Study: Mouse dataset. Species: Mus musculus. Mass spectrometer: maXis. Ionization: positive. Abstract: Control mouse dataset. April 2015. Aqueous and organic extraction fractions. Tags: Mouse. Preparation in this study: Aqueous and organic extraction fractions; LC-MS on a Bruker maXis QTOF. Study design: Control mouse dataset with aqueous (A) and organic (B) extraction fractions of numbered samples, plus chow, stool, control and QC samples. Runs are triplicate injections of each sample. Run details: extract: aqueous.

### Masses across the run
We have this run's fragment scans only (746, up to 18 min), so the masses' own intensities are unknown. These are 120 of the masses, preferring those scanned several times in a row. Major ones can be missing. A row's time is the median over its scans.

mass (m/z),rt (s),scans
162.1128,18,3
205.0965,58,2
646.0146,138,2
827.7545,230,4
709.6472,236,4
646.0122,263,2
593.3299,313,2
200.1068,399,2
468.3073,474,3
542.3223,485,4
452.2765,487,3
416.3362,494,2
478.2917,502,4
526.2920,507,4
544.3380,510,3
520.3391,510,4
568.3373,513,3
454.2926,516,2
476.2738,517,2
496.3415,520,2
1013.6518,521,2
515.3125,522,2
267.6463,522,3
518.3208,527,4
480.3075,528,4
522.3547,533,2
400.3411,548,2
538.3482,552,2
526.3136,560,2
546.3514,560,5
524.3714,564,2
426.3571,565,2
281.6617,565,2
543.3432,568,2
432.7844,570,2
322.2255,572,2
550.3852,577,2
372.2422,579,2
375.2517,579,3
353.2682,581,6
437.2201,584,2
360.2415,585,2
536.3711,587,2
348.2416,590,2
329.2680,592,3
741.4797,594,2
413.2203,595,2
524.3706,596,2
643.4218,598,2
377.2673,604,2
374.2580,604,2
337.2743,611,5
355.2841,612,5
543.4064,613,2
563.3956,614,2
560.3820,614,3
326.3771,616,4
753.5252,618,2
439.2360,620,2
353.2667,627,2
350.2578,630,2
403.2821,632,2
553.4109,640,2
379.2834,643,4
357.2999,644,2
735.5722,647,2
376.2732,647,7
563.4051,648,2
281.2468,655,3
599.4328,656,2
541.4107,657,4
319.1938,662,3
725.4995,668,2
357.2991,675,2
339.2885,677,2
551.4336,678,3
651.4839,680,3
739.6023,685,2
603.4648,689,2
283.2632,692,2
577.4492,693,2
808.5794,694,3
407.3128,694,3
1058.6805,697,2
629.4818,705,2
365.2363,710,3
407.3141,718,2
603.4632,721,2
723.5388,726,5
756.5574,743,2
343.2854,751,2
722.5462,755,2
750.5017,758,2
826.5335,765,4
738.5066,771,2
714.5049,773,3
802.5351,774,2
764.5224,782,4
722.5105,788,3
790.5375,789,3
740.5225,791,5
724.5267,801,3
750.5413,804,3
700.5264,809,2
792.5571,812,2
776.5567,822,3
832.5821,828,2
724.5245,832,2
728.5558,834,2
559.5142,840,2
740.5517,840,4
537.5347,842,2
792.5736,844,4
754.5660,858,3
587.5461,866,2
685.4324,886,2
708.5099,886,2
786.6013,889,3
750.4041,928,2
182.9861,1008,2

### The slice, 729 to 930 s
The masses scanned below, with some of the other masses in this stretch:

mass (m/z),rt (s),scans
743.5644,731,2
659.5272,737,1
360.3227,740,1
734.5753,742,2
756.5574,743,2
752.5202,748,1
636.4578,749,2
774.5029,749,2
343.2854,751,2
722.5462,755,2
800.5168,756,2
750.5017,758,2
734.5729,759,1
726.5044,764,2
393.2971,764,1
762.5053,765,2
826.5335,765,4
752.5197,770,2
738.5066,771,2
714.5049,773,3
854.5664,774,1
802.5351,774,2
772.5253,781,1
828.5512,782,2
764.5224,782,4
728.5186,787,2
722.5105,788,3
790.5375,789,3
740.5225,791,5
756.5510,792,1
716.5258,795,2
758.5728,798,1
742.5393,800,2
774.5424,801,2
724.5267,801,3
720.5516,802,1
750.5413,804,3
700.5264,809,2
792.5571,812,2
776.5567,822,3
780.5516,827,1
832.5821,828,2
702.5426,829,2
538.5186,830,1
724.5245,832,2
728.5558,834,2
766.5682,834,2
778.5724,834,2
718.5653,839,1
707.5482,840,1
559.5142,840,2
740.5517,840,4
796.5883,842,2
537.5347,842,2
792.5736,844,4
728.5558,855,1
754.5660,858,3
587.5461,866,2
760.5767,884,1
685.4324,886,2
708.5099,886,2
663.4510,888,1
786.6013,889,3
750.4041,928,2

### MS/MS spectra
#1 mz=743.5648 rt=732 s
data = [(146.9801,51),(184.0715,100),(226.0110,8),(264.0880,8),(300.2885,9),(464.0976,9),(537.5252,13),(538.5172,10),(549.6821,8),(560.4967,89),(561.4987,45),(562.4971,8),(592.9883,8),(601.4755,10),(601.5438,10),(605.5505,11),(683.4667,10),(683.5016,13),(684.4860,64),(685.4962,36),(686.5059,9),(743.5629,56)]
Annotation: Tentative composition C39H81N2NaO7P+. (p = 0.54).
Peaks:
300.2885: C18H38NO2+
538.5172: C34H68NO3+
560.4967: C34H67NNaO3+ (C5H14NO4P lost)
683.5016: C36H73N2NaO6P+ (C3H8O lost)
684.4860: C36H72NNaO7P+ (C3H9N lost)
686.5059: C36H74NNaO7P+ (C3H7N lost)
743.5629: precursor

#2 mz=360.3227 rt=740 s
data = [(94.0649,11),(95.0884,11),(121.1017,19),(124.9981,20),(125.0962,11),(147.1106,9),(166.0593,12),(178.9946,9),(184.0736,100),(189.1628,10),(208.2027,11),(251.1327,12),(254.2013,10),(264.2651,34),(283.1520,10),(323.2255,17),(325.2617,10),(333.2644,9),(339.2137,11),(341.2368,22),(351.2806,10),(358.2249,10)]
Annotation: By mass alone: 125.0962 C8H13O+, 94.0649 C6H8N+. No confident formula. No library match.

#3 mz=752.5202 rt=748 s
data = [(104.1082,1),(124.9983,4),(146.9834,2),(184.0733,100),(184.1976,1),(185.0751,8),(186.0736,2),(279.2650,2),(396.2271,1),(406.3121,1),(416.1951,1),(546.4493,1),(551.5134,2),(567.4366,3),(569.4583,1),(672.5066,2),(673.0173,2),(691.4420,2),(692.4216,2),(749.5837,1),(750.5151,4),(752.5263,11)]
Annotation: C42H75NO8P+; most likely C42H74NO8P as [M+H]+. No structure assigned. (p = 0.84). Class: Glycerophospholipids.
Peaks:
124.9983: C2H6O4P+
752.5263: precursor

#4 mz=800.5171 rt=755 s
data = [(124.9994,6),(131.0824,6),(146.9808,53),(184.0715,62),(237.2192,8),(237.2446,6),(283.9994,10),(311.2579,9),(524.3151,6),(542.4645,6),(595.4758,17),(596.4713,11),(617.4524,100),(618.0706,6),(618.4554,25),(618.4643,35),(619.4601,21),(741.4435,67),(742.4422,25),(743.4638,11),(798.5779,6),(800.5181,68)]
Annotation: Tentative composition C44H76NNaO8P+. (p = 0.69). Class: Glycerophospholipids.
Peaks:
146.9808: C2H5NaO4P+
311.2579: C19H35O3+
596.4713: C33H68NNaO4P+
741.4435: C41H67NaO8P+ (C3H9N lost)
742.4422: C40H66NNaO8P+ (C4H10 lost)
800.5181: precursor

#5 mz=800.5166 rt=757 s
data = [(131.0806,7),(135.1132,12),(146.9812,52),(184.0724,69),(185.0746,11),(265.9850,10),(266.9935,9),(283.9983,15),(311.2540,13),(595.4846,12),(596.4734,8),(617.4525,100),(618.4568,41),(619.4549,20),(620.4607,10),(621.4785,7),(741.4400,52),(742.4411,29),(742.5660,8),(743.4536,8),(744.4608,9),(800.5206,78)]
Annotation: Probably PC 36:6, C44H76NO8P, as [M+Na]+. Another ion of the same compound would help confirm this. (p = 0.72).
Peaks:
146.9812: C2H5NaO4P+
311.2540: C17H36NaO3+
741.4400: C41H67NaO8P+ (C3H9N lost)
742.4411: C40H66NNaO8P+ (C4H10 lost)
743.4536: C41H69NaO8P+ (C3H7N lost)
800.5206: precursor

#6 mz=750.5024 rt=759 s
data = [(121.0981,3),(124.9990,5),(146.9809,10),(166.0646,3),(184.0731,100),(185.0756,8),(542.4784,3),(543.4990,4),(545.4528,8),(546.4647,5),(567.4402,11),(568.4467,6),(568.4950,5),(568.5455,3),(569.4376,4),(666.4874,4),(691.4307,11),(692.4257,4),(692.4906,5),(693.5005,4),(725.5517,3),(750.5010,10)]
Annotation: Ranked ion formulas (unconfirmed): C40H74NNaO8P+, score 0.24. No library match.

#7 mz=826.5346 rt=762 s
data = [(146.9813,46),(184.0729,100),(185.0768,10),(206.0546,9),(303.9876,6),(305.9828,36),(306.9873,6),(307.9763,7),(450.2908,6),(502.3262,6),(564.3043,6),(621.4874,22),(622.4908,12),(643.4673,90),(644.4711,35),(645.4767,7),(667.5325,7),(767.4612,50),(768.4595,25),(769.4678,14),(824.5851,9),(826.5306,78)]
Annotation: Tentative composition C48H77NO8P+. This scan alone may not settle the call. (p = 0.71).
Peaks:
564.3043: C30H47NO7P+
767.4612: C45H68O8P+ (C3H9N lost)
768.4595: C44H67NO8P+ (C4H10 lost)
826.5306: precursor

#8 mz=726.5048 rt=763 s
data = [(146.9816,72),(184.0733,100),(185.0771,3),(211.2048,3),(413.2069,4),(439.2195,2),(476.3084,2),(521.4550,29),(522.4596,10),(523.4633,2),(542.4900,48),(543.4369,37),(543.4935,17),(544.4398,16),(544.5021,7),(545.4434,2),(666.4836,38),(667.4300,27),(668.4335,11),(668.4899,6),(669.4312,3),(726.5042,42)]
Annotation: Precursor loses C3H9N to 667.4300, C2H4O2 to 666.4836. No confident formula. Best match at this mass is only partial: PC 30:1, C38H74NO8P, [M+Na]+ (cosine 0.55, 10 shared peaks). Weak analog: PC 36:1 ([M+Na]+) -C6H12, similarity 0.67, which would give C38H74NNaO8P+.

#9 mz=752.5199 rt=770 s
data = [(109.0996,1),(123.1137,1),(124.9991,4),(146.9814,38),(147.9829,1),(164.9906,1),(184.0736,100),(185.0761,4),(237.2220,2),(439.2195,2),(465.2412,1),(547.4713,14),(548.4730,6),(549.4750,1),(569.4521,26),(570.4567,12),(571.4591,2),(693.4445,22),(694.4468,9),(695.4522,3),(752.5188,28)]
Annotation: A weak lead: PC 34:5, C42H74NO8P, [M+H]+. (p = 0.50).
Peaks:
547.4713: C35H63O4+
693.4445: C39H66O8P+ (C3H9N lost)
752.5188: precursor

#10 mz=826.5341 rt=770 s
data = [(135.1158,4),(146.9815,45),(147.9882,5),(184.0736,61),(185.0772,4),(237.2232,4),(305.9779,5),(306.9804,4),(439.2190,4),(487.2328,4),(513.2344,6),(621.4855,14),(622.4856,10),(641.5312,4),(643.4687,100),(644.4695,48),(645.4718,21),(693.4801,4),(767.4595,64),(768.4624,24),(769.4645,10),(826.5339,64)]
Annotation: Tentative composition C48H77NO8P+. This scan alone may not settle the call. (p = 0.69).
Peaks:
135.1158: C10H15+
513.2344: C29H38O6P+
767.4595: C45H68O8P+ (C3H9N lost)
826.5339: precursor

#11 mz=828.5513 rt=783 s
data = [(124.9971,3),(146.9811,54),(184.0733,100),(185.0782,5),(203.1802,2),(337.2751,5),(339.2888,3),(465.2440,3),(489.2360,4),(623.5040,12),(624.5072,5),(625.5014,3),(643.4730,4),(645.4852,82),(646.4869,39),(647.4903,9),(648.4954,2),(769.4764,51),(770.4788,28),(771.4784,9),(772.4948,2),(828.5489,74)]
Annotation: Tentative composition C46H80NNaO8P+. (p = 0.89). Class: Glycerophospholipids.
Peaks:
146.9811: C2H5NaO4P+
769.4764: C43H71NaO8P+ (C3H9N lost)
770.4788: C43H72NaO8P+•
828.5489: precursor

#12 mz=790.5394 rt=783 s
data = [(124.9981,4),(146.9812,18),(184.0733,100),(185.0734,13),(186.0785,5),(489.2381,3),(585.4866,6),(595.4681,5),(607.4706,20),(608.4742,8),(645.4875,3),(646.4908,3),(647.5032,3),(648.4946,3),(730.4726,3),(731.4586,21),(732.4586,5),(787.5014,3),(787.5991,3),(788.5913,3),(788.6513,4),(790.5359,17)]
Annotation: Tentative composition C45H77NO8P+.
Peaks:
585.4866: C38H65O4+
607.4706: C40H63O4+ (C5H14NO4P lost)
731.4586: C42H68O8P+ (C3H9N lost)
732.4586: C41H67NO8P+ (C4H10 lost)
790.5359: precursor

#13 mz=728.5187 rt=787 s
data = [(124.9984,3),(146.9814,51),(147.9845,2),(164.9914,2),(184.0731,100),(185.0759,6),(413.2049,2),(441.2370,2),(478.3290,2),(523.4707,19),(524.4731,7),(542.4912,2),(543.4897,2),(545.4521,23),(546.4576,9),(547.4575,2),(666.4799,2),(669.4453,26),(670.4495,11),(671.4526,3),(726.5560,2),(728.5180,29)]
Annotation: Tentative composition C38H76NNaO8P+. (p = 0.75). Class: Glycerophospholipids.
Peaks:
146.9814: C2H5NaO4P+
523.4707: C33H63O4+
669.4453: C35H67NaO8P+ (C3H9N lost)
728.5180: precursor

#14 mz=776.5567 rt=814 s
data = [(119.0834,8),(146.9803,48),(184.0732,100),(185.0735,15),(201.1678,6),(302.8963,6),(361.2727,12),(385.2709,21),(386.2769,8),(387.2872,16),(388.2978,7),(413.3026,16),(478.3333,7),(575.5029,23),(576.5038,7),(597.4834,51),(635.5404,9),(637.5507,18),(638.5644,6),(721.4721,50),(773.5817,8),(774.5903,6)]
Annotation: Tentative composition C45H79NO7P+. (p = 0.66).
Peaks:
361.2727: C23H37O3+
387.2872: C25H39O3+
635.5404: C43H71O3+ (C2H8NO4P lost)
637.5507: C43H73O3+ (C2H6NO4P lost)

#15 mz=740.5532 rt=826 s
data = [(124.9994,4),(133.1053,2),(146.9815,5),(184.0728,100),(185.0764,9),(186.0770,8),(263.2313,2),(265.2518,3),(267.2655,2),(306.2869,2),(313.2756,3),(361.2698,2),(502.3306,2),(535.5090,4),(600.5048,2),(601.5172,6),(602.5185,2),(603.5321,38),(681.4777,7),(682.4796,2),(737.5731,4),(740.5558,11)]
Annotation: A weak lead: PC O-34:4, C42H78NO7P, [M+H]+. This scan alone may not settle the call. (p = 0.64).
Peaks:
124.9994: C2H6O4P+
601.5172: C39H69O4+ (C3H10NO3P lost)
603.5321: C39H71O4+ (C3H8NO3P lost)
681.4777: C39H70O7P+ (C3H9N lost)
740.5558: precursor

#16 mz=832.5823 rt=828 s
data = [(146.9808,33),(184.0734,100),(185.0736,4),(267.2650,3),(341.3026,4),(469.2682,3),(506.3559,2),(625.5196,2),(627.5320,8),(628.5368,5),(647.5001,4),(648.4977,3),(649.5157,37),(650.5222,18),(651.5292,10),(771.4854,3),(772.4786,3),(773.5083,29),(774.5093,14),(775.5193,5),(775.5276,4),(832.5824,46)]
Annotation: Tentative composition C46H84NNaO8P+. (p = 0.61). Class: Glycerophospholipids.
Peaks:
146.9808: C2H5NaO4P+
773.5083: C43H75NaO8P+ (C3H9N lost)
775.5193: C43H77NaO8P+ (C3H7N lost)
832.5824: precursor

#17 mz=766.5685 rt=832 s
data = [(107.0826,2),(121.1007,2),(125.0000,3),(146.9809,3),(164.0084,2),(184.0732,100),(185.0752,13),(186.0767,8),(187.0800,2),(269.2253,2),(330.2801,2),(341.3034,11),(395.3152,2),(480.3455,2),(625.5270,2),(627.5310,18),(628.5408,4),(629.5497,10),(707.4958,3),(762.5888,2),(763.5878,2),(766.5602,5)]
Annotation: Tentative composition C44H81NO7P+. (p = 0.87). Class: Glycerophospholipids.
Peaks:
341.3034: C21H41O3+
627.5310: C41H71O4+ (C3H10NO3P lost)
629.5497: C41H73O4+ (C3H8NO3P lost)

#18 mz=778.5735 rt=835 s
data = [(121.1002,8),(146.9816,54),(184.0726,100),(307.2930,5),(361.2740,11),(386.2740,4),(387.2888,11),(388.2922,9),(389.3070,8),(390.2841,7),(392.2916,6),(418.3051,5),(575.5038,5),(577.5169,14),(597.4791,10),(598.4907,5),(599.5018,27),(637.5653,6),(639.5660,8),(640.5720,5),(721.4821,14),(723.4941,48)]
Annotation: Tentative composition C45H81NO7P+. (p = 0.76).
Peaks:
121.1002: C9H13+
387.2888: C25H39O3+
418.3051: C22H45NO4P+
577.5169: C37H69O4+
598.4907: C35H69NO4P+ (C10H12O3 lost)
599.5018: C39H67O4+ (C6H14NO3P lost)
637.5653: C40H78O3P+ (C5H3NO4 lost)
639.5660: C43H75O3+ (C2H6NO4P lost)

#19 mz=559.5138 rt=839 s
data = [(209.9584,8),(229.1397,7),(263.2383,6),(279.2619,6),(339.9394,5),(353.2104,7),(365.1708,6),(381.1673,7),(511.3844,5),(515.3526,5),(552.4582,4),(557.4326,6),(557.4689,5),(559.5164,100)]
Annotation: Tentative composition C34H68N2NaO2+. Another ion of the same compound would help confirm this.

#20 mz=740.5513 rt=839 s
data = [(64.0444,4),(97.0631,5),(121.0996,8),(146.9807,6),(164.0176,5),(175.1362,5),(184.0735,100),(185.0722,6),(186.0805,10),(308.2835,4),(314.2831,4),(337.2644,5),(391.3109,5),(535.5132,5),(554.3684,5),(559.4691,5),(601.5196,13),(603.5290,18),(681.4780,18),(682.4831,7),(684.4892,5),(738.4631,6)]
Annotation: Tentative composition C40H80NNaO7P+. Another ion of the same compound would help confirm this. (p = 0.59).
Peaks:
121.0996: C9H13+
146.9807: C2H5NaO4P+
314.2831: C22H36N+
601.5196: C39H69O4+
681.4780: C37H71NaO7P+ (C3H9N lost)
684.4892: C36H72NNaO7P+ (C4H8 lost)

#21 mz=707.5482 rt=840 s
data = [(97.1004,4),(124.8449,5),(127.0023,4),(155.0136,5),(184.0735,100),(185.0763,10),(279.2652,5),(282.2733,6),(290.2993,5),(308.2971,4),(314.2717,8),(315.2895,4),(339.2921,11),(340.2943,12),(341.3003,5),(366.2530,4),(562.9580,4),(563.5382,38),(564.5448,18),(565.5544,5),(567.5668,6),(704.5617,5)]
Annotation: A weak lead: SM 36:4;O2, C41H77N2O6P, [M+H-H2O]+. (p = 0.59).
Peaks:
97.1004: C7H13+
279.2652: C19H35O+

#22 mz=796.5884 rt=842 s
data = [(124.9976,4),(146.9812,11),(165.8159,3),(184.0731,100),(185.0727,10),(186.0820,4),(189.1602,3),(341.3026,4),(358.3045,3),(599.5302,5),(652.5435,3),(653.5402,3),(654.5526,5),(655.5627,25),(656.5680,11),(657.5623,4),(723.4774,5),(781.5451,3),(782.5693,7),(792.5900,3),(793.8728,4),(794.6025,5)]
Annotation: Tentative composition C45H83NO8P+. This scan alone may not settle the call. (p = 0.90).
Peaks:
654.5526: C39H77NO4P+ (C6H6O4 lost)
655.5627: C43H75O4+ (C2H8NO4P lost)
782.5693: C44H81NO8P+ (CH2 lost)

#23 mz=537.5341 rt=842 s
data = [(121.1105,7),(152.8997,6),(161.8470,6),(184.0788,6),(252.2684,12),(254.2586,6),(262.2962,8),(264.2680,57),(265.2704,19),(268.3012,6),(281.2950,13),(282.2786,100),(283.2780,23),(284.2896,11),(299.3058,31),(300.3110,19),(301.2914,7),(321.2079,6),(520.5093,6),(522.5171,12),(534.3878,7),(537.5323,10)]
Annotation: Tentative composition C34H69N2O2+. (p = 0.63).
Ranked candidates for C34H68N2O2 [M+H]+:
N-[2-(hexadecanoylamino)ethyl]hexadecanamide, CCCCCCCCCCCCCCCC(=O)NCCNC(=O)CCCCCCCCCCCCCCC: 32%
N-(2-aminoethyl)-N-hexadecanoylhexadecanamide, CCCCCCCCCCCCCCCC(=O)N(CCN)C(=O)CCCCCCCCCCCCCCC: 4%
something else: 64%
Peaks:
252.2684: C17H34N+
264.2680: C18H34N+
281.2950: C18H37N2+
282.2786: C18H36NO+
299.3058: C18H39N2O+
520.5093: C34H66NO2+ (NH3 lost)
537.5323: precursor

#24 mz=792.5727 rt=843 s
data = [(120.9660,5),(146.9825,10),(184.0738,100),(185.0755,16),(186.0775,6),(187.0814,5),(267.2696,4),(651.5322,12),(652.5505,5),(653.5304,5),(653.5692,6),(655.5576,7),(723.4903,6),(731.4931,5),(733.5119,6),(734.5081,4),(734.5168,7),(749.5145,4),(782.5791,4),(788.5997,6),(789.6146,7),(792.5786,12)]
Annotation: A weak lead: PS 36:0, C42H82NO10P, [M+H]+. (p = 0.58).
Peaks:
146.9825: C4H4O4P+
652.5505: C39H74NO6+ (C3H9O4P lost)
653.5304: C39H73O7+ (C3H10NO3P lost)
653.5692: C40H77O6+ (C2H6NO4P lost)

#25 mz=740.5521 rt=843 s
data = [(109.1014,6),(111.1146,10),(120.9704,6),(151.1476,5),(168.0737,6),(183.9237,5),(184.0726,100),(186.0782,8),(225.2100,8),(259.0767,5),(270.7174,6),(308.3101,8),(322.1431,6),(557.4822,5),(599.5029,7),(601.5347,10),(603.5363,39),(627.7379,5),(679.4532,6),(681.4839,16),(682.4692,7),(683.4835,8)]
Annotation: By mass alone: 151.1476 C11H19+, 109.1014 C8H13+. No confident formula. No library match.

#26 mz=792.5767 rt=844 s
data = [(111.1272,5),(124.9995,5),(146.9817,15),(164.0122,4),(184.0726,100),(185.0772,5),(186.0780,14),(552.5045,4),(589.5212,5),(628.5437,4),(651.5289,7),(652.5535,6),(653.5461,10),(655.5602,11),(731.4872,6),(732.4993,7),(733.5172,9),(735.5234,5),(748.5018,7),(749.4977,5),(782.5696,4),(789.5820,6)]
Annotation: Probably PC 34:1;O2, C42H82NO10P, as [M+H]+. This scan alone may not settle the call. (p = 0.71).
Peaks:
124.9995: C2H6O4P+
628.5437: C37H74NO6+ (C5H9O4P lost)
651.5289: C36H76O7P+ (C6H7NO3 lost)
653.5461: C36H78O7P+ (C6H5NO3 lost)

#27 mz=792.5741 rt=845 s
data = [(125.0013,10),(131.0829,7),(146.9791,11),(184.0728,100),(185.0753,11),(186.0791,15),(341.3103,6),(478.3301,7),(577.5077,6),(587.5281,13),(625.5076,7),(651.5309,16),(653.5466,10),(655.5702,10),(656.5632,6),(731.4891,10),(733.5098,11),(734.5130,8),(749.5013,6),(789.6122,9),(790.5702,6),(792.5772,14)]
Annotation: Probably PC 34:1;O2, C42H82NO10P, as [M+H]+. (p = 0.76).
Peaks:
146.9791: C3HNO6+•
651.5309: C36H76O7P+ (C6H7NO3 lost)
653.5466: C36H78O7P+ (C6H5NO3 lost)

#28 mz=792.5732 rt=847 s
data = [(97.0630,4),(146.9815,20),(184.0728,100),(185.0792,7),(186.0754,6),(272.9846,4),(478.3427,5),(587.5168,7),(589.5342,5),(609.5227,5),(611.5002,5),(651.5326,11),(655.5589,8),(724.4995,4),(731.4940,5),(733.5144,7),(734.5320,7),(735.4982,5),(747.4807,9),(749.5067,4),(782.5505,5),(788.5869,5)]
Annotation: Tentative composition C42H83NO10P+. (p = 0.60). Class: Glycerophospholipids.
Peaks:
185.0792: C9H13O4+
587.5168: C35H72O4P+
589.5342: C35H73O6+
609.5227: C41H69O3+
734.5320: C39H77NO9P+ (C3H6O lost)

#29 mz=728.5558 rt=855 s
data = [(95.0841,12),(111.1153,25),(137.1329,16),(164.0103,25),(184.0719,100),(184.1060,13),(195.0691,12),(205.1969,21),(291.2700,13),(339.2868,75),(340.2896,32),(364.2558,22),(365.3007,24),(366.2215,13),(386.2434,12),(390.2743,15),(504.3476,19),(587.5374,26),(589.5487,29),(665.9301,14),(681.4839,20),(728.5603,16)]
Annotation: Tentative composition C41H79NO7P+. (p = 0.76). Class: Glycerophospholipids.
Peaks:
95.0841: C7H11+
111.1153: C8H15+
164.0103: C4H7NO4P+
339.2868: C21H39O3+
365.3007: C23H41O3+
587.5374: C39H71O3+ (C2H8NO4P lost)
589.5487: C39H73O3+ (C2H6NO4P lost)
728.5603: precursor

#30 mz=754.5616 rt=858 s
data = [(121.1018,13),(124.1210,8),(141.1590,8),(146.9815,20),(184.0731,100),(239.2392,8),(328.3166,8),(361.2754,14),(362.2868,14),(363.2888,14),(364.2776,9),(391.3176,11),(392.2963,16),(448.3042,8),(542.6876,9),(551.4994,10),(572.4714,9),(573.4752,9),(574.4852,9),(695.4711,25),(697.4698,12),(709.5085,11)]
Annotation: No confident formula. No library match.

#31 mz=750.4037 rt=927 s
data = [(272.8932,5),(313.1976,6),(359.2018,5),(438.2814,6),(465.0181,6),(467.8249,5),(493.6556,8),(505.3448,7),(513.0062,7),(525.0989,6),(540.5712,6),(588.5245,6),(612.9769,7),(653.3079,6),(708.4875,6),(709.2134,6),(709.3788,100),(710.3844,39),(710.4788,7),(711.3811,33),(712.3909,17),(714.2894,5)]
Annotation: Ranked ion formulas (unconfirmed): C39H60NO13+, score 0.16. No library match.

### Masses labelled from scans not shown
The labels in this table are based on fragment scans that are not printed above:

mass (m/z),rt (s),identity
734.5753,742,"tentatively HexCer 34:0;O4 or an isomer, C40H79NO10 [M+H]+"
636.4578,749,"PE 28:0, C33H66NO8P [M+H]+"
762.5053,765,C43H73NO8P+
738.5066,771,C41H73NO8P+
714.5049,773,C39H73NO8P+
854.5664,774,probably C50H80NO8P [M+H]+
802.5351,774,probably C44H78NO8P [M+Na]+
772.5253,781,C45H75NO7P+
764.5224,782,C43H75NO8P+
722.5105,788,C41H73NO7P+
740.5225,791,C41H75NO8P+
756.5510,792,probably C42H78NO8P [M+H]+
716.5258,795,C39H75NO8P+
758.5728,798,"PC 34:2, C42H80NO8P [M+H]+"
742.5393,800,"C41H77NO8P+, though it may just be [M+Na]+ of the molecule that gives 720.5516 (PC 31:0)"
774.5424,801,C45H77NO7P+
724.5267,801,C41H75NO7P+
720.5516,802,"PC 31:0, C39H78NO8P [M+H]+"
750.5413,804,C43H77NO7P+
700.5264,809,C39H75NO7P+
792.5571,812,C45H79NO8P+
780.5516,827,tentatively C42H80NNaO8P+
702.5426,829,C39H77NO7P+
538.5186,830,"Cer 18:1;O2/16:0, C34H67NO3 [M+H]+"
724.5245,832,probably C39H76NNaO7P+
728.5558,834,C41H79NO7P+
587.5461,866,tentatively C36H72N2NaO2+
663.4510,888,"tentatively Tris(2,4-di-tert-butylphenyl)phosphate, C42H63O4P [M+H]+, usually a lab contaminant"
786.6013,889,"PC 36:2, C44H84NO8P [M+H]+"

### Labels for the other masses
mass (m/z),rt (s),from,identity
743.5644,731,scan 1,tentatively C39H81N2NaO7P+
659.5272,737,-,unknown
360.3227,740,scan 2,unknown
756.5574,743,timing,probably [M+Na]+ of the molecule that gives 734.5753 (tentatively HexCer 34:0;O4 or an isomer)
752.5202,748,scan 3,probably C42H74NO8P [M+H]+
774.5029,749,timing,probably [M+Na]+ of the molecule that gives 752.5202 (C42H74NO8P)
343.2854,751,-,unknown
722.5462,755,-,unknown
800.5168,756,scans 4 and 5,"likely PC 36:6, C44H76NO8P [M+Na]+"
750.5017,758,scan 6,unknown
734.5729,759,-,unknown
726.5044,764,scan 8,unknown
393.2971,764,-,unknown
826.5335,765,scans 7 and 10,tentatively C48H77NO8P+
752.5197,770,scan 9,"tentatively PC 34:5, C42H74NO8P [M+H]+"
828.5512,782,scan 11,tentatively C46H80NNaO8P+
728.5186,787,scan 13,tentatively C38H76NNaO8P+
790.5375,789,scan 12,tentatively C45H77NO8P+
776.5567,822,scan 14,tentatively C45H79NO7P+
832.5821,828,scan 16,tentatively C46H84NNaO8P+
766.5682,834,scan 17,tentatively C44H81NO7P+
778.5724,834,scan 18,tentatively C45H81NO7P+
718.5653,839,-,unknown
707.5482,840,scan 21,"tentatively SM 36:4;O2, C41H77N2O6P [M+H-H2O]+"
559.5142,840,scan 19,tentatively C34H68N2NaO2+
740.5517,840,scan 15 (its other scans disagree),"tentatively PC O-34:4, C42H78NO7P [M+H]+"
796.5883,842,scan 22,tentatively C45H83NO8P+
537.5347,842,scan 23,tentatively C34H69N2O2+
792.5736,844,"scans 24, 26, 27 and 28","likely PC 34:1;O2, C42H82NO10P [M+H]+"
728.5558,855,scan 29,tentatively C41H79NO7P+
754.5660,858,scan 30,unknown
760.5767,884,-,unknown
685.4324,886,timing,"probably [M+Na]+ of the molecule that gives 663.4510 (tentatively Tris(2,4-di-tert-butylphenyl)phosphate), usually a lab contaminant"
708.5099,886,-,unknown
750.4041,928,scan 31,unknown

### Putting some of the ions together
- At 742 s, 2 masses probably come from one molecule, tentatively HexCer 34:0;O4 or an isomer (C40H79NO10): 734.5753 [M+H]+ and 756.5574 [M+Na]+.
- At 748 s, 2 masses probably come from one molecule, C42H74NO8P: 752.5202 [M+H]+ and 774.5029 [M+Na]+.
- At 888 s, 2 masses probably come from one molecule, tentatively Tris(2,4-di-tert-butylphenyl)phosphate (C42H63O4P), usually a lab contaminant: 663.4510 [M+H]+ and 685.4324 [M+Na]+.